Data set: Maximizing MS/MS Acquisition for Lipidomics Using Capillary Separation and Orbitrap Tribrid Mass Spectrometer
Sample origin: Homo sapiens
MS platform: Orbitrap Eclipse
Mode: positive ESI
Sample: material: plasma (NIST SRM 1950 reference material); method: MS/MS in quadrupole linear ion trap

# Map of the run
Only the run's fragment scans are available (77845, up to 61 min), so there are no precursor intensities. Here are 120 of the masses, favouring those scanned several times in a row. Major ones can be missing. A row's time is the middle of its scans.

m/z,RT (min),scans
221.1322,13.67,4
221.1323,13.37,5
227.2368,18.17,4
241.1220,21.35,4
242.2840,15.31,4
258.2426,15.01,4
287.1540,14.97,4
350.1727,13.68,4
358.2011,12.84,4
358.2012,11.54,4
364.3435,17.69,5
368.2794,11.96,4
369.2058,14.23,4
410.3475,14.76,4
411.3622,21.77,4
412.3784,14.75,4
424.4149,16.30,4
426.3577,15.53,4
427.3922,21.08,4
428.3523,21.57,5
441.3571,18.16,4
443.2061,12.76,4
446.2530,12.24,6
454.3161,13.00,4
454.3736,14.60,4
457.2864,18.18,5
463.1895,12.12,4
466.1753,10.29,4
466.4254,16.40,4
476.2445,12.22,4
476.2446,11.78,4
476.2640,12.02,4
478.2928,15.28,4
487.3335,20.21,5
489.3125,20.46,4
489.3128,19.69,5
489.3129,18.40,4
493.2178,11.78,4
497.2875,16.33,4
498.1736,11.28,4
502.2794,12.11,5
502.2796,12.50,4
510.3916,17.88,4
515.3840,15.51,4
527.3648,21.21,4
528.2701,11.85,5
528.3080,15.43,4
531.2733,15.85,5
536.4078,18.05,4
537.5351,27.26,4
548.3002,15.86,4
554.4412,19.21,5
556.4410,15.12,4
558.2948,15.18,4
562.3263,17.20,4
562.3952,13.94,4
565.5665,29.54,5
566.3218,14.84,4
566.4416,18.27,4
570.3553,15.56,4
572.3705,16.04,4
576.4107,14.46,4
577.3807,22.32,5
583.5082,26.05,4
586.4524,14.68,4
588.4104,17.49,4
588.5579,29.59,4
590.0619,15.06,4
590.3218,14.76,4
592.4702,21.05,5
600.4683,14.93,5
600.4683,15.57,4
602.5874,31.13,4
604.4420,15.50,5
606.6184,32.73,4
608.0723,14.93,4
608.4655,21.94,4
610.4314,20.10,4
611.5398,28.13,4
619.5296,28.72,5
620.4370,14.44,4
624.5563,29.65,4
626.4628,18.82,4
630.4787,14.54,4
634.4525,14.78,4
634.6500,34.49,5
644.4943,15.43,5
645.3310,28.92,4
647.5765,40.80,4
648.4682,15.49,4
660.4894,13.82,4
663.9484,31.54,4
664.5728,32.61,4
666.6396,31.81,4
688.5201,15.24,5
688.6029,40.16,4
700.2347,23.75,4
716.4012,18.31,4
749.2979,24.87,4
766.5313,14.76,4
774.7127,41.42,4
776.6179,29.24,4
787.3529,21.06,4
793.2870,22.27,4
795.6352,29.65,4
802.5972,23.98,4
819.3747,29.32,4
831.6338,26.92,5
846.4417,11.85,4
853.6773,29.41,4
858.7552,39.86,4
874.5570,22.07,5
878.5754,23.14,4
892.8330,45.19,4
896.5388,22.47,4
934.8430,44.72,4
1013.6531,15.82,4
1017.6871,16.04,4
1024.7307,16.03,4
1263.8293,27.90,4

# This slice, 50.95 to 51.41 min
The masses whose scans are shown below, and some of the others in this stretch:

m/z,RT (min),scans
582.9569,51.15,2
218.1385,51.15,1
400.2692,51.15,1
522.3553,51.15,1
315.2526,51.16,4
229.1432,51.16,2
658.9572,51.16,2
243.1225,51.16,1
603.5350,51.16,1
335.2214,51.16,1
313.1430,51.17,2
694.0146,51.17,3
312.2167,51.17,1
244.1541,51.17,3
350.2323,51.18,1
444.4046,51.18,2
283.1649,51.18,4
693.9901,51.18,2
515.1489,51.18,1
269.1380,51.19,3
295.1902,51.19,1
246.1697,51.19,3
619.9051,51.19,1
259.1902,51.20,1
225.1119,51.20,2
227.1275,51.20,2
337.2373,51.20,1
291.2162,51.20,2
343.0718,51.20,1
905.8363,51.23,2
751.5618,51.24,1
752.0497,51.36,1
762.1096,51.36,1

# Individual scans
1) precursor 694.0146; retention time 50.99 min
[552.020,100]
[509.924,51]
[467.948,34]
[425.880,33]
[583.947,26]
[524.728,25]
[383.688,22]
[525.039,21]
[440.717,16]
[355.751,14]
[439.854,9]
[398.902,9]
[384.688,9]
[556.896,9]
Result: Reads as inorganic or metal-containing ion. Confidence 0.65.

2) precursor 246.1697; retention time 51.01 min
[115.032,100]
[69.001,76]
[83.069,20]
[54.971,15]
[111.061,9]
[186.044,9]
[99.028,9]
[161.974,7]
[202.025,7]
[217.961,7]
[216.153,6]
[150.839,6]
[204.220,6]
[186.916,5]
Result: Tentative composition C12H24NO4+. This scan alone may not settle the call. Some main peaks are unassigned, so the spectrum may be mixed.

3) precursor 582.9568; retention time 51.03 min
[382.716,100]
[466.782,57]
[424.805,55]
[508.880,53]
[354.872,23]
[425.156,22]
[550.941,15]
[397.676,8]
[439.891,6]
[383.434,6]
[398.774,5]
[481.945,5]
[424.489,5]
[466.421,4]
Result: Reads as inorganic or metal-containing ion. Confidence 0.65.

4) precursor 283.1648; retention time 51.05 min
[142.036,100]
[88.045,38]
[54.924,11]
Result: Tentative composition C14H23N2O4+. This scan alone may not settle the call. Confidence 0.77.
Peaks: 142.036 = C5H6N2O3+•

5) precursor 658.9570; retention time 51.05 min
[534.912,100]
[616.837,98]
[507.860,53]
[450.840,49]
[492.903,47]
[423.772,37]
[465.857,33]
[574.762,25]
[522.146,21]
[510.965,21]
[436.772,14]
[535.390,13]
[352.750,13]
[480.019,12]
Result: Reads as inorganic or metal-containing ion. Confidence 0.65.

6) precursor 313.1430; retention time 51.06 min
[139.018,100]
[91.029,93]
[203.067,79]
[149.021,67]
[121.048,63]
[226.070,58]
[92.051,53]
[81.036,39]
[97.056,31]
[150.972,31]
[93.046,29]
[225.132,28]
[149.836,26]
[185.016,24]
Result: Formula: undetermined. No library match.

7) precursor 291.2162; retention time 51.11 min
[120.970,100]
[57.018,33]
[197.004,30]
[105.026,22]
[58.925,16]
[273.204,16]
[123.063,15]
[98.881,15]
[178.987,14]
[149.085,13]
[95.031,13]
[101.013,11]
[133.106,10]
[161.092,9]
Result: Mass differences fit H2O to 273.204. Formula: undetermined. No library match.

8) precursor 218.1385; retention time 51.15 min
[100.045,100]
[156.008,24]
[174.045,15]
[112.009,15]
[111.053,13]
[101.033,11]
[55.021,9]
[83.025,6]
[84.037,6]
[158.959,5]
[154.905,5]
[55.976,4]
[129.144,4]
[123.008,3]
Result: Tentative composition C10H20NO4+. Some main peaks are unassigned, so the spectrum may be mixed.

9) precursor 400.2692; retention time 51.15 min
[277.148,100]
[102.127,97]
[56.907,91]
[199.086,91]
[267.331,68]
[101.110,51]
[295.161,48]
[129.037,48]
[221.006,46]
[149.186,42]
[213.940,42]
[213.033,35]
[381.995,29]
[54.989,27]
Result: Tentative composition C21H38NO6+. Some main peaks are unassigned, so the spectrum may be mixed.

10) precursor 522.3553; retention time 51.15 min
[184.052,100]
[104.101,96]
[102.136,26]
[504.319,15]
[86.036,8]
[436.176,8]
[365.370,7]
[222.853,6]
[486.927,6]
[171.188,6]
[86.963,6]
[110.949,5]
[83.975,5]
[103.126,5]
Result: Tentative composition C26H53NO7P+.

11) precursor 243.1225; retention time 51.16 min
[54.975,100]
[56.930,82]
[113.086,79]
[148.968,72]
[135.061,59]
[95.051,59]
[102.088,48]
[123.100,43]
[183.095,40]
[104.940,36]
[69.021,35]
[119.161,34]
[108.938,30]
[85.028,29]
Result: Formula: undetermined. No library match.

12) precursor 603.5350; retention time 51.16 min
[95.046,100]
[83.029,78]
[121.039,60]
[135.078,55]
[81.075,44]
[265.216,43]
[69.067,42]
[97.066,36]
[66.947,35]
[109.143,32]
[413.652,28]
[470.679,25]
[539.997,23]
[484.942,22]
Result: Tentative composition C39H71O4+.

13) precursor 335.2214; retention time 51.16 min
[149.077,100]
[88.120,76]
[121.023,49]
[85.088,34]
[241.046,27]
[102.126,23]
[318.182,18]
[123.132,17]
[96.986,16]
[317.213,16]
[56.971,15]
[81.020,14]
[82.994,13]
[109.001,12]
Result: Tentative composition C20H31O4+.

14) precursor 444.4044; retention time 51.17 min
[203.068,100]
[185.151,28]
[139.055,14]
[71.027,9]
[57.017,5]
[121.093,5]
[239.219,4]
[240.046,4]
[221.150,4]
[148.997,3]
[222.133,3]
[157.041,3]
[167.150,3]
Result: Tentative composition C26H54NO4+. This scan alone may not settle the call. Some main peaks are unassigned, so the spectrum may be mixed.

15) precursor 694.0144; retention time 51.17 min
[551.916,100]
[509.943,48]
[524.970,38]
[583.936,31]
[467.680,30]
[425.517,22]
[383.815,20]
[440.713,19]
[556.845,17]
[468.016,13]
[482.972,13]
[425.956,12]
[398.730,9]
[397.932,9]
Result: Reads as inorganic or metal-containing ion. Confidence 0.65.

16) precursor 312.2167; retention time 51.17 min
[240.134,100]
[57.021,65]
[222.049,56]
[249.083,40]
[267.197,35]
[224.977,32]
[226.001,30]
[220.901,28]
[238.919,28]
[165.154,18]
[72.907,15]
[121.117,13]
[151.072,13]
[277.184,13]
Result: Tentative composition C17H30NO4+. Some main peaks are unassigned, so the spectrum may be mixed.

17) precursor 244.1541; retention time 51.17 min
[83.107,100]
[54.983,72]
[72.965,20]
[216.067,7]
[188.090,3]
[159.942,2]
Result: Tentative composition C12H22NO4+. This scan alone may not settle the call. Some main peaks are unassigned, so the spectrum may be mixed.

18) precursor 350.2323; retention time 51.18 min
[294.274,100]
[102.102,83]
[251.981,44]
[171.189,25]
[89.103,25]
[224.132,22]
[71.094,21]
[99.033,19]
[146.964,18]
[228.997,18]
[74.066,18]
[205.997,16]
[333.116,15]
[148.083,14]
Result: Tentative composition C20H32NO4+. This scan alone may not settle the call. Some main peaks are unassigned, so the spectrum may be mixed.

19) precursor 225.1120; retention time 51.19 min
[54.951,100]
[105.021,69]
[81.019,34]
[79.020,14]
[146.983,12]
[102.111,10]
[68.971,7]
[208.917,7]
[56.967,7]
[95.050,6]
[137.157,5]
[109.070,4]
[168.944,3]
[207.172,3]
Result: Composition C12H17O4+; not identified further. This scan alone may not settle the call.

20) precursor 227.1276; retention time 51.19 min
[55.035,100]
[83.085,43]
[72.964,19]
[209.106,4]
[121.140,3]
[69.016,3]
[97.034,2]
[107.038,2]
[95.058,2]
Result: Composition C12H19O4+; not identified further. This scan alone may not settle the call. Some main peaks are unassigned, so the spectrum may be mixed.

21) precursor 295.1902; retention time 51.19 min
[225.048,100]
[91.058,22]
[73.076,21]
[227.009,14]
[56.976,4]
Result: Reads as siloxane background ion. This scan alone may not settle the call. Confidence 0.93.

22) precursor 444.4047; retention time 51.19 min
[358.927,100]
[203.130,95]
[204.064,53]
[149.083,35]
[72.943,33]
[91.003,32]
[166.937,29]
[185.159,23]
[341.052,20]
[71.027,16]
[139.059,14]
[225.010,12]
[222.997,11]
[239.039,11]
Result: Tentative composition C26H54NO4+. Some main peaks are unassigned, so the spectrum may be mixed.

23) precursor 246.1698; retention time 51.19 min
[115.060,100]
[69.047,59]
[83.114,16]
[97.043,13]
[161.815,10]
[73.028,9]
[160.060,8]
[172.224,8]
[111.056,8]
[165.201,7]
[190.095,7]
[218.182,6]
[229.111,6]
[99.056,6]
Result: Tentative composition C12H24NO4+. Some main peaks are unassigned, so the spectrum may be mixed.

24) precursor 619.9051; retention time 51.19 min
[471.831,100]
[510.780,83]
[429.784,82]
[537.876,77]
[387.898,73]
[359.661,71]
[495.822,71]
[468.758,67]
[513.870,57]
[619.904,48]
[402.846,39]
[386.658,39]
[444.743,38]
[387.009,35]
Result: Reads as inorganic or metal-containing ion. Confidence 0.65.

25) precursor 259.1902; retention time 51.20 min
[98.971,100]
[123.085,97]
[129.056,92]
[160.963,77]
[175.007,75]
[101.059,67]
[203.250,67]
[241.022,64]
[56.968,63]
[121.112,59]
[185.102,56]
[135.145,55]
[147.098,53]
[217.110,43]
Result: Tentative composition C14H27O4+. Some main peaks are unassigned, so the spectrum may be mixed.

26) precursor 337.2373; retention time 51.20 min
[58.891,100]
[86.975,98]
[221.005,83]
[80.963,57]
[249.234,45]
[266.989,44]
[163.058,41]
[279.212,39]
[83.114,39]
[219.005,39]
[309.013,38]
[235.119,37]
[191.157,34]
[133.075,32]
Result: Tentative composition C20H33O4+. Some main peaks are unassigned, so the spectrum may be mixed.

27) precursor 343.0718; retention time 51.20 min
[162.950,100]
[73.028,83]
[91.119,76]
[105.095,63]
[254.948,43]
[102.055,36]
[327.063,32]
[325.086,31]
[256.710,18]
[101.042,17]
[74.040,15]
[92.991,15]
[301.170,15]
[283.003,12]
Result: Formula: undetermined. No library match.

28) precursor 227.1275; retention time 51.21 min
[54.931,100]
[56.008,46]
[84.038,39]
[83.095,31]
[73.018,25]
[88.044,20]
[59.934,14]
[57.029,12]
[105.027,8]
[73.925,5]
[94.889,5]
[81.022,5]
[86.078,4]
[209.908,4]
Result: Composition C12H19O4+; not identified further. This scan alone may not settle the call. Some main peaks are unassigned, so the spectrum may be mixed.

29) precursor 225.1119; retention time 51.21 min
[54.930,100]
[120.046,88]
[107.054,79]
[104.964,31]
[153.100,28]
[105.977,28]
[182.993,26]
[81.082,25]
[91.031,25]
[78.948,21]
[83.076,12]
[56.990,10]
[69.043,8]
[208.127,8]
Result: Composition C12H17O4+; not identified further. This scan alone may not settle the call. Some main peaks are unassigned, so the spectrum may be mixed.

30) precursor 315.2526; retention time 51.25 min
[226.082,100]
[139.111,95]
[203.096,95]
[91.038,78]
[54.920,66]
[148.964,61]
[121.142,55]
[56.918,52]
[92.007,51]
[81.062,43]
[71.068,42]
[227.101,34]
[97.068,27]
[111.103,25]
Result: Tentative composition C18H35O4+. Some main peaks are unassigned, so the spectrum may be mixed.

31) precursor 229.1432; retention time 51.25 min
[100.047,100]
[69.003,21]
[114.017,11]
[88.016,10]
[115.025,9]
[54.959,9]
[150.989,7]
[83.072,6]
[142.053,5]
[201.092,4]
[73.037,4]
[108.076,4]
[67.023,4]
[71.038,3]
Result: Tentative composition C12H21O4+. Another ion of the same compound would help confirm this. Some main peaks are unassigned, so the spectrum may be mixed.

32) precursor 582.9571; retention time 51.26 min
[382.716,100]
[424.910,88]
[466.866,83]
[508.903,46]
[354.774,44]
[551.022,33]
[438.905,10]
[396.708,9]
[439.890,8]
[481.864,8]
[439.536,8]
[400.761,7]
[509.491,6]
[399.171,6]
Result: Reads as inorganic or metal-containing ion. Confidence 0.65.

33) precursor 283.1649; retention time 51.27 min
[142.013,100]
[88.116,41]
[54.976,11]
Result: Tentative composition C14H23N2O4+. This scan alone may not settle the call. Confidence 0.73.
Candidates for C7H11NO2 [2M+H]+, with the chance of each: 1-morpholin-4-ylprop-2-en-1-one, C=CC(=O)N1CCOCC1 (24%) | not listed (76%)
Peaks: 142.013 = C5H4NO4+

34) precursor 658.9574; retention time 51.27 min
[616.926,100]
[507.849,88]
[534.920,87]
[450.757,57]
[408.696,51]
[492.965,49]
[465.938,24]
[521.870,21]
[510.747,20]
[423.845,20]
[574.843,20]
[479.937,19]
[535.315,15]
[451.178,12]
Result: Reads as inorganic or metal-containing ion. Confidence 0.65.

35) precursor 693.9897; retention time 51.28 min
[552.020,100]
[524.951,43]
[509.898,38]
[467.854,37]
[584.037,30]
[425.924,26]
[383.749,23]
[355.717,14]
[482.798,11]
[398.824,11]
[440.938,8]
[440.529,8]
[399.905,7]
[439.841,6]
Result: Reads as inorganic or metal-containing ion. Confidence 0.65.

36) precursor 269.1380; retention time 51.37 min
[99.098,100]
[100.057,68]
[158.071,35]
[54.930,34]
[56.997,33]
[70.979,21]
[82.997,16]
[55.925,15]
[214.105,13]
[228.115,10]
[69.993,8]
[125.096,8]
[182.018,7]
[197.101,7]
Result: Formula: undetermined. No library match.

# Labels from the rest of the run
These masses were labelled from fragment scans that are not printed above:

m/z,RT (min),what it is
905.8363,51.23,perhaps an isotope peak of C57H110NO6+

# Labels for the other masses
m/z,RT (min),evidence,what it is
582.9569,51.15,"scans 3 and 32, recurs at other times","probably an inorganic or metal-containing ion (perhaps background, or a peak's tail)"
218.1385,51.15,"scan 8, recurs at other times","tentatively C10H20NO4+ (the spectrum may be mixed) (perhaps background, or a peak's tail)"
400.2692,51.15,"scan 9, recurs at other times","tentatively C21H38NO6+ (the spectrum may be mixed) (perhaps background, or a peak's tail)"
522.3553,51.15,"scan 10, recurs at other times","tentatively C26H53NO7P+ (perhaps background, or a peak's tail)"
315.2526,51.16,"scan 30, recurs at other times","tentatively C18H35O4+ (the spectrum may be mixed) (perhaps background, or a peak's tail)"
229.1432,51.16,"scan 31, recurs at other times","tentatively C12H21O4+ (the spectrum may be mixed) (perhaps background, or a peak's tail)"
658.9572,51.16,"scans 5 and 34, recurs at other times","probably an inorganic or metal-containing ion (perhaps background, or a peak's tail)"
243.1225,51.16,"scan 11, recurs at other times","unknown (perhaps background, or a peak's tail)"
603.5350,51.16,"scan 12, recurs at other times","tentatively C39H71O4+ (perhaps background, or a peak's tail)"
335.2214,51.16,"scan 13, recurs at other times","tentatively C20H31O4+ (perhaps background, or a peak's tail)"
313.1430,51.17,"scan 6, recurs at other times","unknown (perhaps background, or a peak's tail)"
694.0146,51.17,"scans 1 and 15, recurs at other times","probably an inorganic or metal-containing ion (perhaps background, or a peak's tail)"
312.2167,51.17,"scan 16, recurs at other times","tentatively C17H30NO4+ (the spectrum may be mixed) (perhaps background, or a peak's tail)"
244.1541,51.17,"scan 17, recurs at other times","tentatively C12H22NO4+ (the spectrum may be mixed) (perhaps background, or a peak's tail)"
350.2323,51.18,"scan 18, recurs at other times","tentatively C20H32NO4+ (the spectrum may be mixed) (perhaps background, or a peak's tail)"
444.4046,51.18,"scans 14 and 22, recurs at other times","tentatively C26H54NO4+ (the spectrum may be mixed) (perhaps background, or a peak's tail)"
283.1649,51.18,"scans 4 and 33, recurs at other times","tentatively C14H23N2O4+ (perhaps background, or a peak's tail)"
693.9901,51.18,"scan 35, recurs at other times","probably an inorganic or metal-containing ion (perhaps background, or a peak's tail)"
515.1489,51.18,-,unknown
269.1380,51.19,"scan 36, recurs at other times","unknown (perhaps background, or a peak's tail)"
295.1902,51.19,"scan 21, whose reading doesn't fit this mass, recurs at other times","unknown (perhaps background, or a peak's tail)"
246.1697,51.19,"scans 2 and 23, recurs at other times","tentatively C12H24NO4+ (the spectrum may be mixed) (perhaps background, or a peak's tail)"
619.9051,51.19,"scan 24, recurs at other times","probably an inorganic or metal-containing ion (perhaps background, or a peak's tail)"
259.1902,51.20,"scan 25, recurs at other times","tentatively C14H27O4+ (the spectrum may be mixed) (perhaps background, or a peak's tail)"
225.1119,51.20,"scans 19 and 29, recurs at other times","probably C12H17O4+ (perhaps background, or a peak's tail)"
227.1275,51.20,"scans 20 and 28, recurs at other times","probably C12H19O4+ (the spectrum may be mixed) (perhaps background, or a peak's tail)"
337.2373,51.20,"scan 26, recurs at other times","tentatively C20H33O4+ (the spectrum may be mixed) (perhaps background, or a peak's tail)"
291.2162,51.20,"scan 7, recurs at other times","unknown (perhaps background, or a peak's tail)"
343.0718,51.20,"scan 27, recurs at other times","unknown (perhaps background, or a peak's tail)"
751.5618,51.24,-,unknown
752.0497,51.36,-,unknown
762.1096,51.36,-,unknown